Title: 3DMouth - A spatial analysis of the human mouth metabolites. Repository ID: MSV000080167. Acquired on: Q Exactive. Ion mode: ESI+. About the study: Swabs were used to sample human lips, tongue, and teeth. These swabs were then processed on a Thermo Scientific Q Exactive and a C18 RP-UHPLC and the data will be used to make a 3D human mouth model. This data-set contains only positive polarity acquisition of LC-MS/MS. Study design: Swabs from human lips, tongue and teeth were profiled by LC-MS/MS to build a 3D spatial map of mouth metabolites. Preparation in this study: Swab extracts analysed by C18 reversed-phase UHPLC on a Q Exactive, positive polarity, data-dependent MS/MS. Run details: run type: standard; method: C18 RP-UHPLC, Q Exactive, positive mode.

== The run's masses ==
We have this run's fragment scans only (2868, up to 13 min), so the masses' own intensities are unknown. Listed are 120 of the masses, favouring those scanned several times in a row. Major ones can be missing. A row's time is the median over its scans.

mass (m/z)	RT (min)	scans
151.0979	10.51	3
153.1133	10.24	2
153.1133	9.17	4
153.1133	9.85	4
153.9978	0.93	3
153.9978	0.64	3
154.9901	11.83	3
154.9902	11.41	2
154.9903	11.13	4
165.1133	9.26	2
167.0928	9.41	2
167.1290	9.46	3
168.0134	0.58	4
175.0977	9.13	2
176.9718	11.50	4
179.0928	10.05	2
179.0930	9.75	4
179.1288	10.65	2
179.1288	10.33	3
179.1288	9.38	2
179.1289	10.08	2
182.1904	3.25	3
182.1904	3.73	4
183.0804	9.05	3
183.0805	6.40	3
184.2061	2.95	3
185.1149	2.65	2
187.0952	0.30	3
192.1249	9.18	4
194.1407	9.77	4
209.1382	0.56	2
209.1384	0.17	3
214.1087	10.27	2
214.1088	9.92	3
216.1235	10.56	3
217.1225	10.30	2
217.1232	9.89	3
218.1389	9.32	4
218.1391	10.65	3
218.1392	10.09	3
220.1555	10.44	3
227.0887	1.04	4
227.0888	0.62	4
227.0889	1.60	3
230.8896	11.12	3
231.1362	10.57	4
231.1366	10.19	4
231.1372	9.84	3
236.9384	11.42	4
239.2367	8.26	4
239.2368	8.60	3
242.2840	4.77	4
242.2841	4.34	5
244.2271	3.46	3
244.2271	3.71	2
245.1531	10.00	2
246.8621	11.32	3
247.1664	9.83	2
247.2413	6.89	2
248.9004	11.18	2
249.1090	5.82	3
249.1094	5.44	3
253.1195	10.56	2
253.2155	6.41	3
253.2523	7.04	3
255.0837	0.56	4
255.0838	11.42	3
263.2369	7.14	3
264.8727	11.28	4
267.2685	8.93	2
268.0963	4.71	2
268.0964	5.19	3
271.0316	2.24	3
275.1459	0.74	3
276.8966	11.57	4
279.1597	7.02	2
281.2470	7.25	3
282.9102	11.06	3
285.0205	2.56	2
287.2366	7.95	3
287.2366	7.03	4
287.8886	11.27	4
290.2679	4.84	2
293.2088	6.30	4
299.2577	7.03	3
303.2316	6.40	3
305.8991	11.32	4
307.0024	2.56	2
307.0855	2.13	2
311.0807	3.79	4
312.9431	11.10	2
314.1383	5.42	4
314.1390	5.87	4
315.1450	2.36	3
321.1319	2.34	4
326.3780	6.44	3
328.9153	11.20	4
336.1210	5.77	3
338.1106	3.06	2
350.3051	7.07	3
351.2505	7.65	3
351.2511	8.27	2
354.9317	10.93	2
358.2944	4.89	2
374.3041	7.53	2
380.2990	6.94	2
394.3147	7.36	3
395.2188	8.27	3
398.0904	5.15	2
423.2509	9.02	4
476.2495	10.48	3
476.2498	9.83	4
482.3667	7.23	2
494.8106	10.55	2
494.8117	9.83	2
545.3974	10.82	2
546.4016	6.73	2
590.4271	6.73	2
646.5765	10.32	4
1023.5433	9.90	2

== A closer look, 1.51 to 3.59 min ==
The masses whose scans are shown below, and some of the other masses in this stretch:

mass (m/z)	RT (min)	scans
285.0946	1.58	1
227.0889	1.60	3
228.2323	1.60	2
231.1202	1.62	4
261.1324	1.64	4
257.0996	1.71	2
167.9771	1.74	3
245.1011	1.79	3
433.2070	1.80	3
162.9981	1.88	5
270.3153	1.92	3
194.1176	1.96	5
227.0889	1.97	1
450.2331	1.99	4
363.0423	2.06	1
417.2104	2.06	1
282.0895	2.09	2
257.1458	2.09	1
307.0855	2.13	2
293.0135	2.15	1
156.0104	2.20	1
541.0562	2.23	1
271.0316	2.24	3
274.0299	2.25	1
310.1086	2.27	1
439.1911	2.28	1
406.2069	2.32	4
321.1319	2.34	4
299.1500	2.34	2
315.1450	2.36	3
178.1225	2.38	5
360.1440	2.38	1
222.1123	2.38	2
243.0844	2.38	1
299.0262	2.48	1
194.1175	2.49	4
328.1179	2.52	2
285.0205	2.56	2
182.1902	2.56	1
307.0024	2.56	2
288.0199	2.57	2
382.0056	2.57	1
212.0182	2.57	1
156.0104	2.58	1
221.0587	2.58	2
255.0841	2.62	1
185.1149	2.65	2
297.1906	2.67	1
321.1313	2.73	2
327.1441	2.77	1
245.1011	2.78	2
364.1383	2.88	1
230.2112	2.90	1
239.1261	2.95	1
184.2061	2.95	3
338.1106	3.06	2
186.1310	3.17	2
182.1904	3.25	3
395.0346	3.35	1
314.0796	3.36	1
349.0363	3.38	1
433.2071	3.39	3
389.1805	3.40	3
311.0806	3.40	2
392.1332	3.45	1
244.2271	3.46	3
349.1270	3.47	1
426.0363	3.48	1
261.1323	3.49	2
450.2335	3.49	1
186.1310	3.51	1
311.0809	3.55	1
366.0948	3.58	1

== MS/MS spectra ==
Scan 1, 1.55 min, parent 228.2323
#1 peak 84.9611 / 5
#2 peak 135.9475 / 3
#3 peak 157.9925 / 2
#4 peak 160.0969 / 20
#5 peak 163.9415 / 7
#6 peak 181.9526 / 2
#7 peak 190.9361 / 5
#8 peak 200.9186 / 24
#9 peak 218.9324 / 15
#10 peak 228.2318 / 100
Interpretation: Likely inorganic or metal-containing ion.

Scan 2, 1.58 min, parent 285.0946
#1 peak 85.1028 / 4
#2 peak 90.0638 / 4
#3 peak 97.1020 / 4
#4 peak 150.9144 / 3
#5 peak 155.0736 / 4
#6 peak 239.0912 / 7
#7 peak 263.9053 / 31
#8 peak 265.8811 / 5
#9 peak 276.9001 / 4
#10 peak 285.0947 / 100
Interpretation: Tentative composition C11H18NaO7+. This ion alone may not settle the call.

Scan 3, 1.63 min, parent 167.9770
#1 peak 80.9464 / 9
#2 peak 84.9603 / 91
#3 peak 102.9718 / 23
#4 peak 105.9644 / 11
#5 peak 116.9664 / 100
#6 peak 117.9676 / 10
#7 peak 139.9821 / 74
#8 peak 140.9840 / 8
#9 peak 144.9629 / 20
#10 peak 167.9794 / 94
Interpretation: Likely inorganic or metal-containing ion.

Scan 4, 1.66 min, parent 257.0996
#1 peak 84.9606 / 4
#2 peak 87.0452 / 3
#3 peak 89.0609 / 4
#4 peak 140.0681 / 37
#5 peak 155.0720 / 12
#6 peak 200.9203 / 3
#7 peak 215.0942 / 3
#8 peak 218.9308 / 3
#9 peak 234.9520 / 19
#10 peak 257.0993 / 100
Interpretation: The ion is C10H18NaO6+. This ion alone may not settle the call.

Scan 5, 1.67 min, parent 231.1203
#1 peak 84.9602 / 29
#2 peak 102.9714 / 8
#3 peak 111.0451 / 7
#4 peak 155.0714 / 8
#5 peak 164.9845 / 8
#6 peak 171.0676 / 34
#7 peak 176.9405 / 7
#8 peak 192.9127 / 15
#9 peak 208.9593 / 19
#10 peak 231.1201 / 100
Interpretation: Tentative composition C9H20NaO5+. This scan alone may not settle the call.

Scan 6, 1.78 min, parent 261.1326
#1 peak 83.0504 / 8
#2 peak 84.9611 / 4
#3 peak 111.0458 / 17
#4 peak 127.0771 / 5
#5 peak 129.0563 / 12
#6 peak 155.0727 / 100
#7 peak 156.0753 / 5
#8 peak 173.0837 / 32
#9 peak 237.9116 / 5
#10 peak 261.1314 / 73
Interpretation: Reads as magnesium adduct ion (MgC12H19N3O2+).

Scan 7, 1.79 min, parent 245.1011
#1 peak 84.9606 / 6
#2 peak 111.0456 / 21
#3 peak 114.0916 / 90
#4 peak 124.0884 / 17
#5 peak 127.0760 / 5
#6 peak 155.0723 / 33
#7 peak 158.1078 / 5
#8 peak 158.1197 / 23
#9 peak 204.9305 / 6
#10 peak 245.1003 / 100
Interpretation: Tentative composition C10H14N4NaO2+. This scan alone may not settle the call.
Peak assignments: 111.0456 C6H7O2+; 114.0916 C6H12NO+; 124.0884 C6H10N3+; 127.0760 C7H11O2+; 245.1003 C10H14N4NaO2+ precursor

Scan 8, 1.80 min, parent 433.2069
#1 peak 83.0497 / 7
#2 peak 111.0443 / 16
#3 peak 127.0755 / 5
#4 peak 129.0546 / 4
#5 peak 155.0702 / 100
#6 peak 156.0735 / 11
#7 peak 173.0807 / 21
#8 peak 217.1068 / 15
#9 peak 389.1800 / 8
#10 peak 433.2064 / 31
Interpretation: Tentatively 1,4,7,14,17,20-hexaoxacyclohexacosane-8,13,21,26-tetrone, O=C1CCCCC(=O)OCCOCCOC(=O)CCCCC(=O)OCCOCCO1 (C20H32O10, [M+H]+). Likely class: Carboxylic acids and derivatives.
Ranked candidates for C20H32O10 [M+H]+: 1,4,7,14,17,20-hexaoxacyclohexacosane-8,13,21,26-tetrone, O=C1CCCCC(=O)OCCOCCOC(=O)CCCCC(=O)OCCOCCO1 (0.67); not listed (0.33)
Peak assignments: 83.0497 C5H7O+; 111.0443 C6H7O2+; 127.0755 C7H11O2+; 129.0546 C6H9O3+; 155.0702 C8H11O3+; 173.0807 C8H13O4+; 217.1068 C10H17O5+; 389.1800 C18H29O9+ (loss of C2H4O); 433.2064 C20H33O10+ precursor

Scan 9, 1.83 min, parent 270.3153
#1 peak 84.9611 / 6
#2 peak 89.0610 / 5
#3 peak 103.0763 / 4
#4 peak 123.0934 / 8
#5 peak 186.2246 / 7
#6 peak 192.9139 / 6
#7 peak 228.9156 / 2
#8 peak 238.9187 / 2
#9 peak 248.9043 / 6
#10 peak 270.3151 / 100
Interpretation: Tentative composition C18H40N+. This scan alone may not settle the call.

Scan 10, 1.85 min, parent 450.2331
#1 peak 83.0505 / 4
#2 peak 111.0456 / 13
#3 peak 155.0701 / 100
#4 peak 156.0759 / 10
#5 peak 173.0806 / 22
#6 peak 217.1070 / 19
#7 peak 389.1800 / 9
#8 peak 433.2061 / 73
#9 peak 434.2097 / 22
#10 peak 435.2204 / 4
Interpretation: [M+NH4]+ of C20H32O10, probably 1,4,7,14,17,20-hexaoxacyclohexacosane-8,13,21,26-tetrone, O=C1CCCCC(=O)OCCOCCOC(=O)CCCCC(=O)OCCOCCO1. Likely class: Carboxylic acids and derivatives.
Ranked candidates for C20H32O10 [M+NH4]+: 1,4,7,14,17,20-hexaoxacyclohexacosane-8,13,21,26-tetrone, O=C1CCCCC(=O)OCCOCCOC(=O)CCCCC(=O)OCCOCCO1 (0.74); not listed (0.26)
Peak assignments: 83.0505 C5H7O+; 111.0456 C6H7O2+; 155.0701 C8H11O3+; 173.0806 C8H13O4+; 217.1070 C10H17O5+; 389.1800 C18H29O9+ (loss of C2H7NO); 433.2061 C20H33O10+ (loss of NH3)

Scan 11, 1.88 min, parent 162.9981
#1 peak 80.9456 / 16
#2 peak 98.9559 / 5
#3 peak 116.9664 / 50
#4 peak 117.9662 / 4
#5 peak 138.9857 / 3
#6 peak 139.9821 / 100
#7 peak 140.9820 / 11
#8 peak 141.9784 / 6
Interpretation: Likely inorganic or metal-containing ion.

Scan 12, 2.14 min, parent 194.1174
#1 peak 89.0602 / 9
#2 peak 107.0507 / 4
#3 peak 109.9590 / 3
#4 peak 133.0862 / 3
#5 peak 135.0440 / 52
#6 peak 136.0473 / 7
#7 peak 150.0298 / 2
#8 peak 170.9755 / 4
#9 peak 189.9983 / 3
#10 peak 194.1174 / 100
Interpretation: The ion is C11H16NO2+.
Peak assignments: 107.0507 C7H7O+ (loss of C4H9NO); 135.0440 C8H7O2+ (loss of C3H9N); 194.1174 C11H16NO2+ precursor

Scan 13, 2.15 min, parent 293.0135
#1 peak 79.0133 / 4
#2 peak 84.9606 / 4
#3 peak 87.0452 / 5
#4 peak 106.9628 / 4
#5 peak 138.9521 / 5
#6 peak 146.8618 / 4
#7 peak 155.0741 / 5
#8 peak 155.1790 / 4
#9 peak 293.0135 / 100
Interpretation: [M+Na]+ of C9H10N4O2S2, probably sulfamethizole, Cc1nnc(NS(=O)(=O)c2ccc(N)cc2)s1. This ion alone may not settle the call.
Peak assignments: 87.0452 C4H7O2+; 106.9628 C2H3OS2+; 293.0135 C9H10N4NaO2S2+ precursor

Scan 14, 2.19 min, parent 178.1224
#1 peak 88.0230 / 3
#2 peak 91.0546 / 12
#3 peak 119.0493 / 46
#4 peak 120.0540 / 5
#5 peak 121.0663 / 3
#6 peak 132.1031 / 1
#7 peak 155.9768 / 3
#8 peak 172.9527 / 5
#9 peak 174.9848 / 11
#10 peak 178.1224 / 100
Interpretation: The ion is C11H16NO+.
Peak assignments: 91.0546 C7H7+ (loss of C4H9NO); 119.0493 C8H7O+ (loss of C3H9N); 121.0663 C8H9O+ (loss of C3H7N); 178.1224 C11H16NO+ precursor

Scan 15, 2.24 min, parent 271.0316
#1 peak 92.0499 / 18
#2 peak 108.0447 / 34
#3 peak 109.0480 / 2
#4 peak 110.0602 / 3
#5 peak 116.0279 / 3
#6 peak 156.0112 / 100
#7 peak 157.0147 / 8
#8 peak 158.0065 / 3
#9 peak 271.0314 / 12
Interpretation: [M+H]+, C9H10N4O2S2, Cc1nnc(NS(=O)(=O)c2ccc(N)cc2)s1, sulfamethizole [level 2].
Peak assignments: 92.0499 C6H6N+ (*c1ccc(N)cc1); 108.0447 C6H6NO+; 116.0279 C3H6N3S+; 156.0112 C6H6NO2S+ (*S(=O)(=O)c1ccc(N)cc1); 271.0314 C9H11N4O2S2+ precursor

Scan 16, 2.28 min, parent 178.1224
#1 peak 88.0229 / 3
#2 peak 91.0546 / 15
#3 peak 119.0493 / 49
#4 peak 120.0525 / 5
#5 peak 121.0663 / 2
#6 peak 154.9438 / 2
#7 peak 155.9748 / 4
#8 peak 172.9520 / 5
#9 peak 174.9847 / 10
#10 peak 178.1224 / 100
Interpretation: The ion is C11H16NO+.
Peak assignments: 91.0546 C7H7+ (loss of C4H9NO); 119.0493 C8H7O+ (loss of C3H9N); 178.1224 C11H16NO+ precursor

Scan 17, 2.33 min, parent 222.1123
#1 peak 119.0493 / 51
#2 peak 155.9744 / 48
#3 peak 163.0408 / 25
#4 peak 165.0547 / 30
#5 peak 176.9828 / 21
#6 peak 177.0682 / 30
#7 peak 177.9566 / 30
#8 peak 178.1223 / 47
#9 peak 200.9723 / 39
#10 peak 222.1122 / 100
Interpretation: The ion is C12H16NO3+.
Peak assignments: 119.0493 C8H7O+; 163.0408 C9H7O3+ (loss of C3H9N); 165.0547 C9H9O3+ (loss of C3H7N); 178.1223 C11H16NO+ (loss of CO2); 222.1122 C12H16NO3+ precursor

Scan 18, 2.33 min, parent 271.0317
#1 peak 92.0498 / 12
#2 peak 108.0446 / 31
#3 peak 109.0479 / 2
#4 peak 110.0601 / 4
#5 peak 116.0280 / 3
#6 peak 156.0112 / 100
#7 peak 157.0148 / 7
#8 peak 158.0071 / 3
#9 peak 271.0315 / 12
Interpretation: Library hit: sulfamethizole; C9H10N4O2S2; [M+H]+; S(=O)(=O)(Nc1nnc(C)s1)c1ccc(N)cc1. (Benzenoids > Benzene and substituted derivatives).
Peak assignments: 92.0498 C6H6N+ (*c1ccc(N)cc1); 108.0446 C6H6NO+; 116.0280 C3H6N3S+; 156.0112 C6H6NO2S+ (*S(=O)(=O)c1ccc(N)cc1); 271.0315 C9H11N4O2S2+ precursor

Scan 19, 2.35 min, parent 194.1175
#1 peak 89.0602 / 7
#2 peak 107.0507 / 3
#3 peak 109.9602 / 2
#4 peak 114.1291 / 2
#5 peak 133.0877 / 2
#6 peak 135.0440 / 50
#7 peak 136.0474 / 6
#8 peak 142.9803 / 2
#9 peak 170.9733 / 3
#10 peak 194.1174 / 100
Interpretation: The ion is C11H16NO2+.
Peak assignments: 107.0507 C7H7O+ (loss of C4H9NO); 135.0440 C8H7O2+ (loss of C3H9N); 194.1174 C11H16NO2+ precursor

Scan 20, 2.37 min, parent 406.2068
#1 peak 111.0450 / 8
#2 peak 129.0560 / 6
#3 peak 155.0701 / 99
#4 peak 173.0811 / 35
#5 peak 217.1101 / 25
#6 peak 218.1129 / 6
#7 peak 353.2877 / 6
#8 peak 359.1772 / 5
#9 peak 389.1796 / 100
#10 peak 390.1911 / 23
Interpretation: The ion is C18H32NO9+. Likely class: Carboxylic acids and derivatives.
Peak assignments: 111.0450 C6H7O2+; 129.0560 C6H9O3+; 155.0701 C8H11O3+; 173.0811 C8H13O4+; 389.1796 C18H29O9+ (loss of NH3)

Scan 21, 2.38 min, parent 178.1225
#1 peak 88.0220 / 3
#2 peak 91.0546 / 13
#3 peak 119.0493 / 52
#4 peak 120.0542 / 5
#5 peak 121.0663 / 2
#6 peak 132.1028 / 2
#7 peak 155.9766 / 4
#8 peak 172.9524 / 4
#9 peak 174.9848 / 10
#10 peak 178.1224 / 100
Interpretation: The ion is C11H16NO+.
Peak assignments: 91.0546 C7H7+ (loss of C4H9NO); 119.0493 C8H7O+ (loss of C3H9N); 178.1224 C11H16NO+ precursor

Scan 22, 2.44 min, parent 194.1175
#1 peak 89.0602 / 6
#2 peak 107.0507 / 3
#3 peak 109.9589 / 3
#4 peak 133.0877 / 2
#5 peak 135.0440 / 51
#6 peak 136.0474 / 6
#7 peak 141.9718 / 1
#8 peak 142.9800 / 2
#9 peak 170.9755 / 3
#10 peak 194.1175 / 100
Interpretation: The ion is C11H16NO2+.
Peak assignments: 107.0507 C7H7O+ (loss of C4H9NO); 135.0440 C8H7O2+ (loss of C3H9N); 194.1175 C11H16NO2+ precursor

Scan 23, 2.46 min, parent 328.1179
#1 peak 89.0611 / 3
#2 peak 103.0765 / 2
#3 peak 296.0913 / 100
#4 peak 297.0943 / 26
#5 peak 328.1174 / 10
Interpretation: Likely formula C18H17NO5 ([M+H]+, ion C18H18NO5+).
Peak assignments: 296.0913 C17H14NO4+ (loss of CH4O); 328.1174 C18H18NO5+ precursor

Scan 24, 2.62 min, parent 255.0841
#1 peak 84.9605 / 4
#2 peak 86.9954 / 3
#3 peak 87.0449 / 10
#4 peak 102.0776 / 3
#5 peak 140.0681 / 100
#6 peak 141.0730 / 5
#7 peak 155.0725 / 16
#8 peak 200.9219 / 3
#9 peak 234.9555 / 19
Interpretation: Tentative composition C10H16NaO6+. This ion alone may not settle the call. Much of the strong signal is not assigned to this ion.

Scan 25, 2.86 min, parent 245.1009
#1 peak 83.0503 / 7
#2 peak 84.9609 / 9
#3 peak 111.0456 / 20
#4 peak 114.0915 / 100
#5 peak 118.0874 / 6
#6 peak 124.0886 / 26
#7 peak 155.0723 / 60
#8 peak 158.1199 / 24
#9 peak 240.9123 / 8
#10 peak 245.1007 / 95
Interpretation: No annotation.

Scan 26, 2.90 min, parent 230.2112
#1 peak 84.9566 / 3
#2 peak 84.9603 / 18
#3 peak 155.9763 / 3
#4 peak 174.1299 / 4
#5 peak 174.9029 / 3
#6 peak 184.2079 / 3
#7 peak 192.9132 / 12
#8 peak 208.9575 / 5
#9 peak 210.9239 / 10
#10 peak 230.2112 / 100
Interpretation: Tentative composition C13H28NO2+.

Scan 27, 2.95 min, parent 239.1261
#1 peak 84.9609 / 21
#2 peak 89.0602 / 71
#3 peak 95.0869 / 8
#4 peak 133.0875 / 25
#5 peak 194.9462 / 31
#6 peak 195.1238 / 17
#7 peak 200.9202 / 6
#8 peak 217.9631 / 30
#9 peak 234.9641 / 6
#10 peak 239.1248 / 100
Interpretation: By mass alone: 95.0869 C7H11+, 89.0602 C4H9O2+. Often a marker: 89.0602 (polyethylene glycol unit); isomers are possible.

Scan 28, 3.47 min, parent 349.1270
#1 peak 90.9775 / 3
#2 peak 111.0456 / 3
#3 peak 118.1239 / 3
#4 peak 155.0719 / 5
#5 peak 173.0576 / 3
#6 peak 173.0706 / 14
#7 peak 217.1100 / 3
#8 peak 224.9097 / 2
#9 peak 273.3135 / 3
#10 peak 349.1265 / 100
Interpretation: By mass alone: 118.1239 C6H16NO+, 111.0456 C6H7O2+.

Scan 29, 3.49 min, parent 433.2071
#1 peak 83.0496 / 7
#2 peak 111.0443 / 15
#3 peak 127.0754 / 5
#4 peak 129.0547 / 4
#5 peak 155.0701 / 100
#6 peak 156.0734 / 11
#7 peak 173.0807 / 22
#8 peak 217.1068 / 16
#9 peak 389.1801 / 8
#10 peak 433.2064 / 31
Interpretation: Tentatively 1,4,7,14,17,20-hexaoxacyclohexacosane-8,13,21,26-tetrone, O=C1CCCCC(=O)OCCOCCOC(=O)CCCCC(=O)OCCOCCO1 (C20H32O10, [M+H]+). Likely class: Carboxylic acids and derivatives.
Ranked candidates for C20H32O10 [M+H]+: 1,4,7,14,17,20-hexaoxacyclohexacosane-8,13,21,26-tetrone, O=C1CCCCC(=O)OCCOCCOC(=O)CCCCC(=O)OCCOCCO1 (0.67); not listed (0.33)
Peak assignments: 83.0496 C5H7O+; 111.0443 C6H7O2+; 127.0754 C7H11O2+; 129.0547 C6H9O3+; 155.0701 C8H11O3+; 173.0807 C8H13O4+; 217.1068 C10H17O5+; 389.1801 C18H29O9+ (loss of C2H4O); 433.2064 C20H33O10+ precursor

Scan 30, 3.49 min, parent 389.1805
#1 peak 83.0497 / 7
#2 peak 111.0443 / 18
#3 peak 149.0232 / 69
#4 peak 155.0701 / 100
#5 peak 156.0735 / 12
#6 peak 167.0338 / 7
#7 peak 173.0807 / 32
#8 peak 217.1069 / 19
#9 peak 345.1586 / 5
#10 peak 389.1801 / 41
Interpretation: Tentatively 1,4,7,14,17-pentaoxacyclotricosane-8,13,18,23-tetrone, O=C1CCCCC(=O)OCCOC(=O)CCCCC(=O)OCCOCCO1 (C18H28O9, [M+H]+).
Ranked candidates for C18H28O9 [M+H]+: 1,4,7,14,17-pentaoxacyclotricosane-8,13,18,23-tetrone, O=C1CCCCC(=O)OCCOC(=O)CCCCC(=O)OCCOCCO1 (0.65); not listed (0.35)
Peak assignments: 83.0497 C5H7O+; 111.0443 C6H7O2+; 149.0232 C8H5O3+; 155.0701 C8H11O3+; 167.0338 C8H7O4+; 173.0807 C8H13O4+; 217.1069 C10H17O5+; 345.1586 C16H25O8+ (loss of C2H4O); 389.1801 C18H29O9+ precursor

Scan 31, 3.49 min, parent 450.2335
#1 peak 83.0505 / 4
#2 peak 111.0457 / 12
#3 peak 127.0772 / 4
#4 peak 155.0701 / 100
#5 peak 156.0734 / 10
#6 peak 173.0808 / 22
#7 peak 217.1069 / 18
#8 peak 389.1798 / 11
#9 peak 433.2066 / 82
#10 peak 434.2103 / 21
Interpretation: [M+NH4]+ of C20H32O10, probably 1,4,7,14,17,20-hexaoxacyclohexacosane-8,13,21,26-tetrone, O=C1CCCCC(=O)OCCOCCOC(=O)CCCCC(=O)OCCOCCO1. Likely class: Carboxylic acids and derivatives.
Ranked candidates for C20H32O10 [M+NH4]+: 1,4,7,14,17,20-hexaoxacyclohexacosane-8,13,21,26-tetrone, O=C1CCCCC(=O)OCCOCCOC(=O)CCCCC(=O)OCCOCCO1 (0.74); not listed (0.26)
Peak assignments: 83.0505 C5H7O+; 111.0457 C6H7O2+; 127.0772 C7H11O2+; 155.0701 C8H11O3+; 173.0808 C8H13O4+; 217.1069 C10H17O5+; 389.1798 C18H29O9+ (loss of C2H7NO); 433.2066 C20H33O10+ (loss of NH3)

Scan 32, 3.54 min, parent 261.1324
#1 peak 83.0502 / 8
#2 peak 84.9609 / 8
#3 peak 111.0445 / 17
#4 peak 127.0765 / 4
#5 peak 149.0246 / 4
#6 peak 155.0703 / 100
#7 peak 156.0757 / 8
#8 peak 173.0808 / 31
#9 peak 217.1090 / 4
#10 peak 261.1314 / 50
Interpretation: Reads as magnesium adduct ion (MgC12H19N3O2+).

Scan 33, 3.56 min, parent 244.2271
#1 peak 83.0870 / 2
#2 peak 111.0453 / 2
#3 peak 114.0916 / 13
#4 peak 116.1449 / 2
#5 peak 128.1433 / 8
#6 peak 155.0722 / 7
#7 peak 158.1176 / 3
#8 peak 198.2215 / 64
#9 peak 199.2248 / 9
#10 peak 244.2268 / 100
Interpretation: Likely formula C14H29NO2 ([M+H]+, ion C14H30NO2+). Likely class: Carboxylic acids and derivatives. This scan alone may not settle the call.
Peak assignments: 114.0916 C6H12NO+; 128.1433 C8H18N+; 158.1176 C8H16NO2+ (loss of C6H14); 198.2215 C13H28N+ (loss of CH2O2); 244.2268 C14H30NO2+ precursor

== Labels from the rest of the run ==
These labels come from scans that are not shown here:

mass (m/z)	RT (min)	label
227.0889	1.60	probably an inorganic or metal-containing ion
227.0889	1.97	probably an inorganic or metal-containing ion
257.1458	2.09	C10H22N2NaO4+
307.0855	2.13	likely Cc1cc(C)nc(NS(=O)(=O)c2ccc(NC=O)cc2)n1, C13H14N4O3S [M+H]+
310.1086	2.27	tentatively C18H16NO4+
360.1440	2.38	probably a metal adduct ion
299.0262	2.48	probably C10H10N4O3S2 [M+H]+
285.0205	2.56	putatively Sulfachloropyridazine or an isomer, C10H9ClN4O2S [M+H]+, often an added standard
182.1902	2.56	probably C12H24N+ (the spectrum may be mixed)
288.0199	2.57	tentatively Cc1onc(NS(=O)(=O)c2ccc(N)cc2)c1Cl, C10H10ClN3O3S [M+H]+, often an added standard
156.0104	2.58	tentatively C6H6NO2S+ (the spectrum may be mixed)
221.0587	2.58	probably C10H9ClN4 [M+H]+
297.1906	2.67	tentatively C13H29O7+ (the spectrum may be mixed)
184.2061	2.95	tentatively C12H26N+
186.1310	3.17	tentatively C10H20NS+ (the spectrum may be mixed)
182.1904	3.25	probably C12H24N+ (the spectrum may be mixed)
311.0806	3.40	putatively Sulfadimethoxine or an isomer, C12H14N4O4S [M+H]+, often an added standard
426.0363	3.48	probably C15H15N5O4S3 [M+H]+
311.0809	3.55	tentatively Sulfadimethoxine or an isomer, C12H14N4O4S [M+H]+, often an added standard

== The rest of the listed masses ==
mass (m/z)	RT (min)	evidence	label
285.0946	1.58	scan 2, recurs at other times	tentatively C11H18NaO7+ (perhaps background, or a peak's tail)
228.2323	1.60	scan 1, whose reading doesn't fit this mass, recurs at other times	unlabelled (perhaps background, or a peak's tail)
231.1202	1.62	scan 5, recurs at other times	tentatively C9H20NaO5+ (perhaps background, or a peak's tail)
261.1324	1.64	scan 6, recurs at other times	probably a magnesium adduct ion (perhaps background, or a peak's tail)
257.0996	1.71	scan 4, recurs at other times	probably C10H18NaO6+ (perhaps background, or a peak's tail)
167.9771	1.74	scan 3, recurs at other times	probably an inorganic or metal-containing ion (perhaps background, or a peak's tail)
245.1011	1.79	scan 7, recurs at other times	tentatively C10H14N4NaO2+ (perhaps background, or a peak's tail)
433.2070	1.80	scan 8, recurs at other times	tentatively 1,4,7,14,17,20-hexaoxacyclohexacosane-8,13,21,26-tetrone, C20H32O10 [M+H]+, usually a lab contaminant (perhaps background, or a peak's tail)
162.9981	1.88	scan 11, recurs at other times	probably an inorganic or metal-containing ion (perhaps background, or a peak's tail)
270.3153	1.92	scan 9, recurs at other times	tentatively C18H40N+ (perhaps background, or a peak's tail)
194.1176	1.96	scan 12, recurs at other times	C11H16NO2+ (perhaps background, or a peak's tail)
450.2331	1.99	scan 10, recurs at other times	likely 1,4,7,14,17,20-hexaoxacyclohexacosane-8,13,21,26-tetrone, C20H32O10 [M+NH4]+, usually a lab contaminant (perhaps background, or a peak's tail)
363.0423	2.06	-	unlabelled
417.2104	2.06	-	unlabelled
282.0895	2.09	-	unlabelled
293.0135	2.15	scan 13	likely sulfamethizole, C9H10N4O2S2 [M+Na]+, often an added standard
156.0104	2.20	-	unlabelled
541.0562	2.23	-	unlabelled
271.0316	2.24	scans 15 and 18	putatively sulfamethizole, C9H10N4O2S2 [M+H]+, often an added standard
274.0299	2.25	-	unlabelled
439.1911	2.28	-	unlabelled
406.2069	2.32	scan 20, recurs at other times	C18H32NO9+ (perhaps background, or a peak's tail)
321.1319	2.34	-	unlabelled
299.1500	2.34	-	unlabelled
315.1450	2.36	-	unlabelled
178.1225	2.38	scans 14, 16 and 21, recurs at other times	C11H16NO+ (perhaps background, or a peak's tail)
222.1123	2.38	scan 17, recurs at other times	C12H16NO3+ (perhaps background, or a peak's tail)
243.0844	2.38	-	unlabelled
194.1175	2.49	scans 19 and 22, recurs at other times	C11H16NO2+ (perhaps background, or a peak's tail)
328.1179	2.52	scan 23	probably C18H17NO5 [M+H]+
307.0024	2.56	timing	probably [M+Na]+ of the molecule that gives 285.0205 (putatively Sulfachloropyridazine or an isomer), often an added standard
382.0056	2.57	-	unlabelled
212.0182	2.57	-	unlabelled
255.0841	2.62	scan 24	tentatively C10H16NaO6+ (the spectrum may be mixed)
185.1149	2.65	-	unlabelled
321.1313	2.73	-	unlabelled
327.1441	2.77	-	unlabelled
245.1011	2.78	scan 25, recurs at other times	unlabelled (perhaps background, or a peak's tail)
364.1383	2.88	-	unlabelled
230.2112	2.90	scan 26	tentatively C13H28NO2+
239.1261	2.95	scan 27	unlabelled
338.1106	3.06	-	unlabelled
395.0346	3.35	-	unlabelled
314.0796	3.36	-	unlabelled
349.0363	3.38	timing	probably [M+K]+ of the molecule that gives 311.0806 (putatively Sulfadimethoxine or an isomer), often an added standard
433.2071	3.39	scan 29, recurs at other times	tentatively 1,4,7,14,17,20-hexaoxacyclohexacosane-8,13,21,26-tetrone, C20H32O10 [M+H]+, usually a lab contaminant (perhaps background, or a peak's tail)
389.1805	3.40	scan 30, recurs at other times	tentatively 1,4,7,14,17-pentaoxacyclotricosane-8,13,18,23-tetrone, C18H28O9 [M+H]+, usually a lab contaminant (perhaps background, or a peak's tail)
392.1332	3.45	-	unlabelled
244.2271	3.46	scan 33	probably C14H29NO2 [M+H]+
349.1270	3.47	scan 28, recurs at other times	unlabelled (perhaps background, or a peak's tail)
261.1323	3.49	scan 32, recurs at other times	probably a magnesium adduct ion (perhaps background, or a peak's tail)
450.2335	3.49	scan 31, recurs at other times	likely 1,4,7,14,17,20-hexaoxacyclohexacosane-8,13,21,26-tetrone, C20H32O10 [M+NH4]+, usually a lab contaminant (perhaps background, or a peak's tail)
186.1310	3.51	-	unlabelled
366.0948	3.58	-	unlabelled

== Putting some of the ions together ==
- At 2.56 min, 2 masses probably come from one molecule, putatively Sulfachloropyridazine or an isomer (C10H9ClN4O2S), often an added standard: 285.0205 [M+H]+ and 307.0024 [M+Na]+.
- At 3.40 min, 2 masses probably come from one molecule, putatively Sulfadimethoxine or an isomer (C12H14N4O4S), often an added standard: 311.0806 [M+H]+ and 349.0363 [M+K]+.